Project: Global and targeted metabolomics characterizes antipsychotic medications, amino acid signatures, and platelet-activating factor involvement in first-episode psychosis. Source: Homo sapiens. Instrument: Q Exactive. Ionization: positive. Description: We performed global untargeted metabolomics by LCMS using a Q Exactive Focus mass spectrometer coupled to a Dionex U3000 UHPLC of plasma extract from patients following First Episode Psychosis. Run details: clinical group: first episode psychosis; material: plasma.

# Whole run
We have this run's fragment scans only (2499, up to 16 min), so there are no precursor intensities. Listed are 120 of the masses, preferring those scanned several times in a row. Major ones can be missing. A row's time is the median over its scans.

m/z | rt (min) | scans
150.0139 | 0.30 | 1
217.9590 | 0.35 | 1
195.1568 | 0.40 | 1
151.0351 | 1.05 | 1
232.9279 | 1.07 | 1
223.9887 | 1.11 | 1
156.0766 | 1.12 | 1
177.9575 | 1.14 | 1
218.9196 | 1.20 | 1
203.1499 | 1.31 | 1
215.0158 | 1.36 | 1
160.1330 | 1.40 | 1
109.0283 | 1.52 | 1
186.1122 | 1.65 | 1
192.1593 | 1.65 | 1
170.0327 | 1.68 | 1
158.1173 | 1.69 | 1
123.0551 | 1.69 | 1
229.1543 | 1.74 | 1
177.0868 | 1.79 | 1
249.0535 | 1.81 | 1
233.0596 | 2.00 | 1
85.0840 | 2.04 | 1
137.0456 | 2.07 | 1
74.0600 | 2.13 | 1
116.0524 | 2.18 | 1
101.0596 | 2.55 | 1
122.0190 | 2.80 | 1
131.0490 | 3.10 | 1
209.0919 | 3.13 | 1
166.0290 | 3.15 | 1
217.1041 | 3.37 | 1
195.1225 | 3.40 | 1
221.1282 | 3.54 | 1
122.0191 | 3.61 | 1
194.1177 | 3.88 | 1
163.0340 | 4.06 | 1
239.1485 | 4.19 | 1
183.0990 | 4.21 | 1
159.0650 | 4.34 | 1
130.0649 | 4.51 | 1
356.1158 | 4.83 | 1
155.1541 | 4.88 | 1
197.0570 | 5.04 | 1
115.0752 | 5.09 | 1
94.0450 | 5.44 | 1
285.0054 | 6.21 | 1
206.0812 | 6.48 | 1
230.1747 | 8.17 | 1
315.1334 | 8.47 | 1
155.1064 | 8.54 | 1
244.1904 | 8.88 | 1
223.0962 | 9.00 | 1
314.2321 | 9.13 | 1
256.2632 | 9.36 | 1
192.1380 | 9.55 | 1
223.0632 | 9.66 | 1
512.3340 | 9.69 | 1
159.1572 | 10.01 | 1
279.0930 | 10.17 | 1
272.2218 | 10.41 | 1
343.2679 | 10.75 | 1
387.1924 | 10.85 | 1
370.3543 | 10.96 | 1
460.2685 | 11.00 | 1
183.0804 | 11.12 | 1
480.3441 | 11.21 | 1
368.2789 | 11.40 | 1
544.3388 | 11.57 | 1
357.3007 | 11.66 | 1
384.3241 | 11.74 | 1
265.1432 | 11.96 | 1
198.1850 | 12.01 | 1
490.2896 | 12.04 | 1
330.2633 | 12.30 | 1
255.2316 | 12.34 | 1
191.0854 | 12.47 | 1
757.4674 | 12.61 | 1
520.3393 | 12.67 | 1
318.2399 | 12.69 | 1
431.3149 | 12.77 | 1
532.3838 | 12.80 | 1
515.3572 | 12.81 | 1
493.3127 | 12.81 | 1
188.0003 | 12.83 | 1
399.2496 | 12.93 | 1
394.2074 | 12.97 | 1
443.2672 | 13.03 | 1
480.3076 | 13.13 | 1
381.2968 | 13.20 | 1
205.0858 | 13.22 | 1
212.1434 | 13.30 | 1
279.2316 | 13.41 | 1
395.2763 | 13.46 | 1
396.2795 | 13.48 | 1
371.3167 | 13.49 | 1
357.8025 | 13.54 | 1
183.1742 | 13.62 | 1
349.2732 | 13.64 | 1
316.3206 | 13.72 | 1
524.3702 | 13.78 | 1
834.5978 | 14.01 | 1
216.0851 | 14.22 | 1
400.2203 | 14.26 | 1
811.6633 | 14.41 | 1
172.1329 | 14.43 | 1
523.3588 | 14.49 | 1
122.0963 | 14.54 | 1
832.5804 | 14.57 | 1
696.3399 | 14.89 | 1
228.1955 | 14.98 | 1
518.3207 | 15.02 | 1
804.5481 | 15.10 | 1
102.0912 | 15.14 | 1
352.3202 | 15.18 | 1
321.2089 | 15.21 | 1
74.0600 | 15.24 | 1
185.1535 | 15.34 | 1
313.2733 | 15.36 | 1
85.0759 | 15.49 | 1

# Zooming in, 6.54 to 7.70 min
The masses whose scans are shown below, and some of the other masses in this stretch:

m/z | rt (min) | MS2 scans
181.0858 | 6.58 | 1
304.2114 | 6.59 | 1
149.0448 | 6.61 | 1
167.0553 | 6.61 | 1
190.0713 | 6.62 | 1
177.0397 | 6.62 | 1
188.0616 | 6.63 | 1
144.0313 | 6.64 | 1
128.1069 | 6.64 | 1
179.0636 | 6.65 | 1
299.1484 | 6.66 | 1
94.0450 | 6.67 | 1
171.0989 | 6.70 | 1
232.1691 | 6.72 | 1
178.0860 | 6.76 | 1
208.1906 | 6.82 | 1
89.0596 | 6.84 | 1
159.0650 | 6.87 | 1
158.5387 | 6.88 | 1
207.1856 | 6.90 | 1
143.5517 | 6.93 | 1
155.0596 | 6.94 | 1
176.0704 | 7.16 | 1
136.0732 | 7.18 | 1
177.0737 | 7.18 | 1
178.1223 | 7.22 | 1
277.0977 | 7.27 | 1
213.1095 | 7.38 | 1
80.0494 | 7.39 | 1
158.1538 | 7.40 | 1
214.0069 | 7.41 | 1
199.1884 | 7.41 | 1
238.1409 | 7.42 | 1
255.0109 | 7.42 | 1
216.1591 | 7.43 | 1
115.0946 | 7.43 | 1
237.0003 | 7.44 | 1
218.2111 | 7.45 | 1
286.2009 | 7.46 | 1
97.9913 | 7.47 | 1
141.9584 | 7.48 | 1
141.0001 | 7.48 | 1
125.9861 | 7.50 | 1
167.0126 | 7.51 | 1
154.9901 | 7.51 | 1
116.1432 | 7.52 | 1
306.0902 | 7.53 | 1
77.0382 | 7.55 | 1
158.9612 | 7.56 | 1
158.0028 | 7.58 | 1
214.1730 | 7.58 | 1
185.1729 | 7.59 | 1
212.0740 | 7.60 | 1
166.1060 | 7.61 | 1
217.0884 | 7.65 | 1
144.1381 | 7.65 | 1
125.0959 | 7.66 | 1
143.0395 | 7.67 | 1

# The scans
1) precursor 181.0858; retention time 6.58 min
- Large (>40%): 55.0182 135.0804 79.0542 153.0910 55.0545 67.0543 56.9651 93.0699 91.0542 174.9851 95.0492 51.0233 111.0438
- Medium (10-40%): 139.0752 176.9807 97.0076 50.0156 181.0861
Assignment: C10H13O3+ fits the precursor's mass; [M+H]+ of C10H12O3. Structure not assigned.
Annotated peaks: m/z 50.0156 C4H2+•; m/z 51.0233 C4H3+; m/z 55.0182 C3H3O+; m/z 55.0545 C4H7+; m/z 67.0543 C5H7+; m/z 79.0542 C6H7+; m/z 91.0542 C7H7+ (C3H6O3 lost); m/z 93.0699 C7H9+ (C3H4O3 lost); m/z 95.0492 C6H7O+ (C4H6O2 lost); m/z 111.0438 C6H7O2+ (C4H6O lost); m/z 135.0804 C9H11O+ (CH2O2 lost); m/z 139.0752 C8H11O2+ (C2H2O lost); m/z 153.0910 C9H13O2+ (CO lost); m/z 181.0861 C10H13O3+ (precursor)

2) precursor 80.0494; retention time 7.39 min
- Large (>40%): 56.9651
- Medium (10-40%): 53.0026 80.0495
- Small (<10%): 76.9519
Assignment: Tentative composition C5H6N+. This scan alone may not settle the call. Much of the strong signal is not assigned to this ion.

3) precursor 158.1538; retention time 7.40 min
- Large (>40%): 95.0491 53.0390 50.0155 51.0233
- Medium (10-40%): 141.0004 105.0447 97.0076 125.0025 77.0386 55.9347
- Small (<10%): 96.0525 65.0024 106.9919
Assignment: Tentative composition C9H20NO+. The call may need more than this one scan. Much of the strong signal is not assigned to this ion.

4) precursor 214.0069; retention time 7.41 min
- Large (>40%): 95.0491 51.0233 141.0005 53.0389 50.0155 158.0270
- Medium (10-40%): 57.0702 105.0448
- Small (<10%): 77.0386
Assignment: Unassigned.

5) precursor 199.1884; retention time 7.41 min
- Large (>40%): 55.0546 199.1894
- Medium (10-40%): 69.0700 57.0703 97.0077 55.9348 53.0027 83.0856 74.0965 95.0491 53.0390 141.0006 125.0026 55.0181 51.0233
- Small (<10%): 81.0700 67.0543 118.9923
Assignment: C12H24NO+; most likely C12H23NO as [M+H]+. No structure assigned. The selected precursor is its M+1 isotope peak.

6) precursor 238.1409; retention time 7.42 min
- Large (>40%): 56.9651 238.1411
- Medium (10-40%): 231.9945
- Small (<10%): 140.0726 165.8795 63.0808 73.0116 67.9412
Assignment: Tentative composition C11H21NNaO3+. This ion alone may not settle the call. Much of the strong signal is not assigned to this ion.

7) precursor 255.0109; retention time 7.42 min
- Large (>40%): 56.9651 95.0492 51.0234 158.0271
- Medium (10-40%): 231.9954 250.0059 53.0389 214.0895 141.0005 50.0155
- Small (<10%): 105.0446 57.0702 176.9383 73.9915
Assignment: Fragments with one fitting formula: 53.0389 C4H5+, 51.0234 C4H3+.

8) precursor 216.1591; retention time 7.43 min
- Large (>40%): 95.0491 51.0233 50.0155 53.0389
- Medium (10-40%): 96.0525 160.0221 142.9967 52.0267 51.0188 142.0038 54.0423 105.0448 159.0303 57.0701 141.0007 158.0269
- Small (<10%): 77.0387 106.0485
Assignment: Tentative composition C11H22NO3+.
Annotated peaks: m/z 50.0155 C4H2+•; m/z 51.0233 C4H3+; m/z 53.0389 C4H5+; m/z 57.0701 C4H9+; m/z 77.0387 C6H5+; m/z 95.0491 C6H7O+

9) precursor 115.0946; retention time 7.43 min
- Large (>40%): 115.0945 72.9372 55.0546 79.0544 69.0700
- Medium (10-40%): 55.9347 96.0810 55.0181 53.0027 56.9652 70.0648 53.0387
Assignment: Ion formula C6H12NO+; adduct and structure open. The selected precursor is its M+1 isotope peak.

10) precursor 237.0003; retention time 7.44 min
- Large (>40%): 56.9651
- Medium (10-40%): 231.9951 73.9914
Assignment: Likely calcium adduct ion: CaC8H9N2O2S+.

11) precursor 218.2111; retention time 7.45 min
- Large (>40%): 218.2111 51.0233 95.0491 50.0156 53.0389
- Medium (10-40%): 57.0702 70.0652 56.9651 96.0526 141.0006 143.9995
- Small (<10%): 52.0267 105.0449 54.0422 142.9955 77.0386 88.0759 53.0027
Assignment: Tentative composition C12H28NO2+.

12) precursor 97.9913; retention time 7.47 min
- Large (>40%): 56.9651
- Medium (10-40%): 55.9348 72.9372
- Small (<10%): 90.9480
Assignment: Reads as inorganic or metal-containing ion.

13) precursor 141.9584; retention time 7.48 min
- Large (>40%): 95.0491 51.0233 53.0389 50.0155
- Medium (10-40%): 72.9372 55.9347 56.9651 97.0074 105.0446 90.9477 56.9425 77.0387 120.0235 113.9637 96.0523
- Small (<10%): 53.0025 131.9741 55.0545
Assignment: Likely iron adduct ion: FeC3H4NO2+.

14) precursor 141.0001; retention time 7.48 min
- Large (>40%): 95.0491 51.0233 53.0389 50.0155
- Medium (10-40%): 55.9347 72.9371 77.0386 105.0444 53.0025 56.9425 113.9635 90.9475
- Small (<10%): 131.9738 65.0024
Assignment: Ion formula C6H5O2S+; adduct and structure open.
Annotated peaks: m/z 50.0155 C4H2+•; m/z 51.0233 C4H3+ (C2H2O2S lost); m/z 53.0025 C3HO+ (C3H4OS lost); m/z 53.0389 C4H5+ (C2O2S lost); m/z 65.0024 C4HO+ (C2H4OS lost); m/z 77.0386 C6H5+ (O2S lost)

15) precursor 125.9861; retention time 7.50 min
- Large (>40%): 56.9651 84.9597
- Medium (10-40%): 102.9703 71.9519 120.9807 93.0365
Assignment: Reads as inorganic or metal-containing ion.

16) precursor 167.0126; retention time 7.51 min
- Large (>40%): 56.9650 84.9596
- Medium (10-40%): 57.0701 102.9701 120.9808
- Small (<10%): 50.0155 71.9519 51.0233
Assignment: Reads as inorganic or metal-containing ion.

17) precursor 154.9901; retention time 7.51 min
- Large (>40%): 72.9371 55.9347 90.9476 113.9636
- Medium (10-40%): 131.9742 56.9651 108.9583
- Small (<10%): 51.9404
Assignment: Reads as inorganic or metal-containing ion.

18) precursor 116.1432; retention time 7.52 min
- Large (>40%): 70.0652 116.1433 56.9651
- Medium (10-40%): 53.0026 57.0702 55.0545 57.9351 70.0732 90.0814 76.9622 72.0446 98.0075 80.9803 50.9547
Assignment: Ion formula C7H18N+; adduct and structure open. This scan alone may not settle the call.

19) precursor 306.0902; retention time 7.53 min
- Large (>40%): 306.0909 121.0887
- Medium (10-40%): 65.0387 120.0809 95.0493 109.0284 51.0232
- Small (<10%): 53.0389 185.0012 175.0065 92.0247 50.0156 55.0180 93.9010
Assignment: [M+H]+ of C14H15N3O3S, probably 4-[[4-(dimethylamino)phenyl]diazenyl]benzenesulfonic acid, CN(C)c1ccc(N=Nc2ccc(S(=O)(=O)O)cc2)cc1. Class: Organonitrogen compounds.
Annotated peaks: m/z 50.0156 C4H2+•; m/z 51.0232 C4H3+; m/z 53.0389 C4H5+; m/z 55.0180 C3H3O+; m/z 65.0387 C5H5+; m/z 92.0247 C4H2N3+; m/z 95.0493 C6H7O+; m/z 109.0284 C6H5O2+; m/z 120.0809 C8H10N+ (piece *c1ccc(N(C)C)cc1); m/z 121.0887 C8H11N+•; m/z 185.0012 C6H5N2O3S+ (piece *N=Nc1ccc(S(=O)(=O)O)cc1); m/z 306.0909 C14H16N3O3S+ (precursor)
Candidates for C14H15N3O3S [M+H]+, with the chance of each: 4-[[4-(dimethylamino)phenyl]diazenyl]benzenesulfonic acid, CN(C)c1ccc(N=Nc2ccc(S(=O)(=O)O)cc2)cc1 (73%); not listed (27%)

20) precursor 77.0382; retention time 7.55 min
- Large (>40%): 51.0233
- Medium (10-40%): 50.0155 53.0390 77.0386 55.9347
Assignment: Tentatively Phenol, Oc1ccccc1 (C6H6O, [M+H-H2O]+).
Annotated peaks: m/z 50.0155 C4H2+•; m/z 51.0233 C4H3+ (C2H2 lost); m/z 77.0386 C6H5+ (precursor)
Candidates for C6H6O [M+H-H2O]+, with the chance of each: Phenol, Oc1ccccc1 (68%); not listed (32%)

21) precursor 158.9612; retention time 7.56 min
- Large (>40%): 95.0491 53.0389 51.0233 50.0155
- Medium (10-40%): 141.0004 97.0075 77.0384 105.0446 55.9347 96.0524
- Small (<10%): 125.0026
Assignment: Not annotated.

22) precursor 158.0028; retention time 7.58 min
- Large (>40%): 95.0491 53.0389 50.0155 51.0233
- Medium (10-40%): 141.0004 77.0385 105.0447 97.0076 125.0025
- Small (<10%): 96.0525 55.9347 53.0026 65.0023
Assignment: No confident match or formula.

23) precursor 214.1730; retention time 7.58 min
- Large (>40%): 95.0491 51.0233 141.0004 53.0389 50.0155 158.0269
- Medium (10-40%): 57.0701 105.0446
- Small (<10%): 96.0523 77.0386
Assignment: Unknown.

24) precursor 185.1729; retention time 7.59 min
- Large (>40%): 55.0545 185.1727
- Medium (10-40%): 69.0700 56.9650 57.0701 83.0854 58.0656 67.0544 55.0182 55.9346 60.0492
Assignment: Tentative composition C11H22NO+. The selected precursor is its M+1 isotope peak.

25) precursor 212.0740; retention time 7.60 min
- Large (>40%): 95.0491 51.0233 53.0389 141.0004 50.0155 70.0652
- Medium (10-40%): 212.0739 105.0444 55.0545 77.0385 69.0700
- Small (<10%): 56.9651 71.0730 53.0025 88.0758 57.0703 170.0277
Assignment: Tentative composition C10H14NO2S+.
Annotated peaks: m/z 50.0155 C4H2+•; m/z 51.0233 C4H3+; m/z 53.0025 C3HO+; m/z 53.0389 C4H5+; m/z 55.0545 C4H7+; m/z 57.0703 C4H9+; m/z 69.0700 C5H9+; m/z 70.0652 C4H8N+; m/z 77.0385 C6H5+; m/z 88.0758 C4H10NO+; m/z 95.0491 C6H7O+; m/z 141.0004 C6H5O2S+ (C4H9N lost); m/z 170.0277 C7H8NO2S+ (C3H6 lost); m/z 212.0739 C10H14NO2S+ (precursor)
Candidates for C10H13NO2S [M+H]+, with the chance of each: 1-(benzenesulfonyl)pyrrolidine, O=S(=O)(c1ccccc1)N1CCCC1 (44%); not listed (56%)

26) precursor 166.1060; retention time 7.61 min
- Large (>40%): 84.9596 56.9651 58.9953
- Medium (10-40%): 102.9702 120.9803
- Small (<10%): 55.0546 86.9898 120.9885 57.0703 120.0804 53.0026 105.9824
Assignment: Fragments with one fitting formula: 57.0703 C4H9+.

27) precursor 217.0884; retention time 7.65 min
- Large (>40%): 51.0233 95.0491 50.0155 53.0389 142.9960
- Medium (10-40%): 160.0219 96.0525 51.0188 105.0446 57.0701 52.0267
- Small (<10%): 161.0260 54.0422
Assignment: Fragments with one fitting formula: 95.0491 C6H7O+, 57.0701 C4H9+, 53.0389 C4H5+, 51.0233 C4H3+. Tentative formulas, best first: C10H17O3S+ 0.17.

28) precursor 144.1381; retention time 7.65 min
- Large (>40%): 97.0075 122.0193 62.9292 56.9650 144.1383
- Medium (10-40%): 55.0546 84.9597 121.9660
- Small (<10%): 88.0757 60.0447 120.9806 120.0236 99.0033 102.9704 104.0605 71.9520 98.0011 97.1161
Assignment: Ion formula C8H18NO+; adduct and structure open. Much of the strong signal is not assigned to this ion.

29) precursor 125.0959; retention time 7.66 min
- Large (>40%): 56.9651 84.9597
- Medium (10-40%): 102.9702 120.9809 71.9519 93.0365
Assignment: Ion formula C8H13O+; adduct and structure open. This ion alone may not settle the call. Much of the strong signal is not assigned to this ion.

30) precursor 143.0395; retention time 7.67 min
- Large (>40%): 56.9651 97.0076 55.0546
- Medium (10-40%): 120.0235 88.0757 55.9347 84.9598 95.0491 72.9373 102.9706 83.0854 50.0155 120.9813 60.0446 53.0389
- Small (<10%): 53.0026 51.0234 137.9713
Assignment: Fragments with one fitting formula: 95.0491 C6H7O+, 51.0234 C4H3+.

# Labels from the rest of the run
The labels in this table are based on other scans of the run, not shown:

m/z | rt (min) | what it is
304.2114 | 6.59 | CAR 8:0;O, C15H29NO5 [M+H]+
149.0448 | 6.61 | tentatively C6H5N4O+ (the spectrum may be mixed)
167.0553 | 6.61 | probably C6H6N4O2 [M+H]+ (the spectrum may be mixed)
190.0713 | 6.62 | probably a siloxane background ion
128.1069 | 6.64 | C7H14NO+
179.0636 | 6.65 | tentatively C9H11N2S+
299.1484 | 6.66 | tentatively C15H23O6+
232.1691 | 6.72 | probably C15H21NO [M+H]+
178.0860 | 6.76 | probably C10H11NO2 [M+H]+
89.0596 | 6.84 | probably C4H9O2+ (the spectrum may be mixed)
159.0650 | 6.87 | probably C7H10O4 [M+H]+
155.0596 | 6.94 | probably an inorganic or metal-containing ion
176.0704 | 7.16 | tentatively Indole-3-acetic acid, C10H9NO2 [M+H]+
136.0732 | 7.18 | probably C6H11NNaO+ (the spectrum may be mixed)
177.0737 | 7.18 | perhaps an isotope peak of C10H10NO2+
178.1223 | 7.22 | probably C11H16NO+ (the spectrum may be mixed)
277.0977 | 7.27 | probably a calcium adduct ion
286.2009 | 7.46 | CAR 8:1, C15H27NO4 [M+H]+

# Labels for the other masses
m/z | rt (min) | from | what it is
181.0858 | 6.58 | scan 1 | probably C10H12O3 [M+H]+
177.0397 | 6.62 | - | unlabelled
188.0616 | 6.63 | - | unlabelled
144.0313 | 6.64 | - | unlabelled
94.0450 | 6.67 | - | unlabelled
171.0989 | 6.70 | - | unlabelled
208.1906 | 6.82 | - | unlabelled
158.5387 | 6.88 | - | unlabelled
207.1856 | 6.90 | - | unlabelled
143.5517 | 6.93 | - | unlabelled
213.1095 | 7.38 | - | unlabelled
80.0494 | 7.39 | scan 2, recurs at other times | tentatively C5H6N+ (the spectrum may be mixed) (perhaps background, or a peak's tail)
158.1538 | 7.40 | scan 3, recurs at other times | tentatively C9H20NO+ (the spectrum may be mixed) (perhaps background, or a peak's tail)
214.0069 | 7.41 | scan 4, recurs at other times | unlabelled (perhaps background, or a peak's tail)
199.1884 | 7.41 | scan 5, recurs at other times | perhaps an isotope peak of C12H24NO+ (perhaps background, or a peak's tail)
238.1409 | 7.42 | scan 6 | tentatively C11H21NNaO3+ (the spectrum may be mixed)
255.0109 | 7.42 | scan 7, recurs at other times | unlabelled (perhaps background, or a peak's tail)
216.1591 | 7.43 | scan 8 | tentatively C11H22NO3+
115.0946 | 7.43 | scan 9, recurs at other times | perhaps an isotope peak of C6H12NO+ (perhaps background, or a peak's tail)
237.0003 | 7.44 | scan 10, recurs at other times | probably a calcium adduct ion (perhaps background, or a peak's tail)
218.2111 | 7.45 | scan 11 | tentatively C12H28NO2+
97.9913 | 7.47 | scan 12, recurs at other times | probably an inorganic or metal-containing ion (perhaps background, or a peak's tail)
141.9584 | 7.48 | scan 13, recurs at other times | probably an iron adduct ion (perhaps background, or a peak's tail)
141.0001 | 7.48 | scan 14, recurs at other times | C6H5O2S+ (perhaps background, or a peak's tail)
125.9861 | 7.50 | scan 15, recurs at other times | probably an inorganic or metal-containing ion (perhaps background, or a peak's tail)
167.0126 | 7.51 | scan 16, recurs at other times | probably an inorganic or metal-containing ion (perhaps background, or a peak's tail)
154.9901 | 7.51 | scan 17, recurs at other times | probably an inorganic or metal-containing ion (perhaps background, or a peak's tail)
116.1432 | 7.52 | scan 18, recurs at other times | probably C7H18N+ (perhaps background, or a peak's tail)
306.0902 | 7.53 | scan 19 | likely 4-[[4-(dimethylamino)phenyl]diazenyl]benzenesulfonic acid, C14H15N3O3S [M+H]+
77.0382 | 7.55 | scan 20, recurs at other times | tentatively Phenol, C6H6O [M+H-H2O]+ (perhaps background, or a peak's tail)
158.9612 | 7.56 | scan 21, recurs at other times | unlabelled (perhaps background, or a peak's tail)
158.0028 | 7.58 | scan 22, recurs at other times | unlabelled (perhaps background, or a peak's tail)
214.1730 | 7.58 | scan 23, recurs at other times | unlabelled (perhaps background, or a peak's tail)
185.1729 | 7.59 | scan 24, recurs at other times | perhaps an isotope peak of C11H22NO+ (perhaps background, or a peak's tail)
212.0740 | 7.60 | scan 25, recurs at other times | tentatively C10H14NO2S+ (perhaps background, or a peak's tail)
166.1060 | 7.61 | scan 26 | unlabelled
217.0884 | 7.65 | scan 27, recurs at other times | unlabelled (perhaps background, or a peak's tail)
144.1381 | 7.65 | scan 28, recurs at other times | probably C8H18NO+ (the spectrum may be mixed) (perhaps background, or a peak's tail)
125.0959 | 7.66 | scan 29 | probably C8H13O+ (the spectrum may be mixed)
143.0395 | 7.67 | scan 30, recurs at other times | unlabelled (perhaps background, or a peak's tail)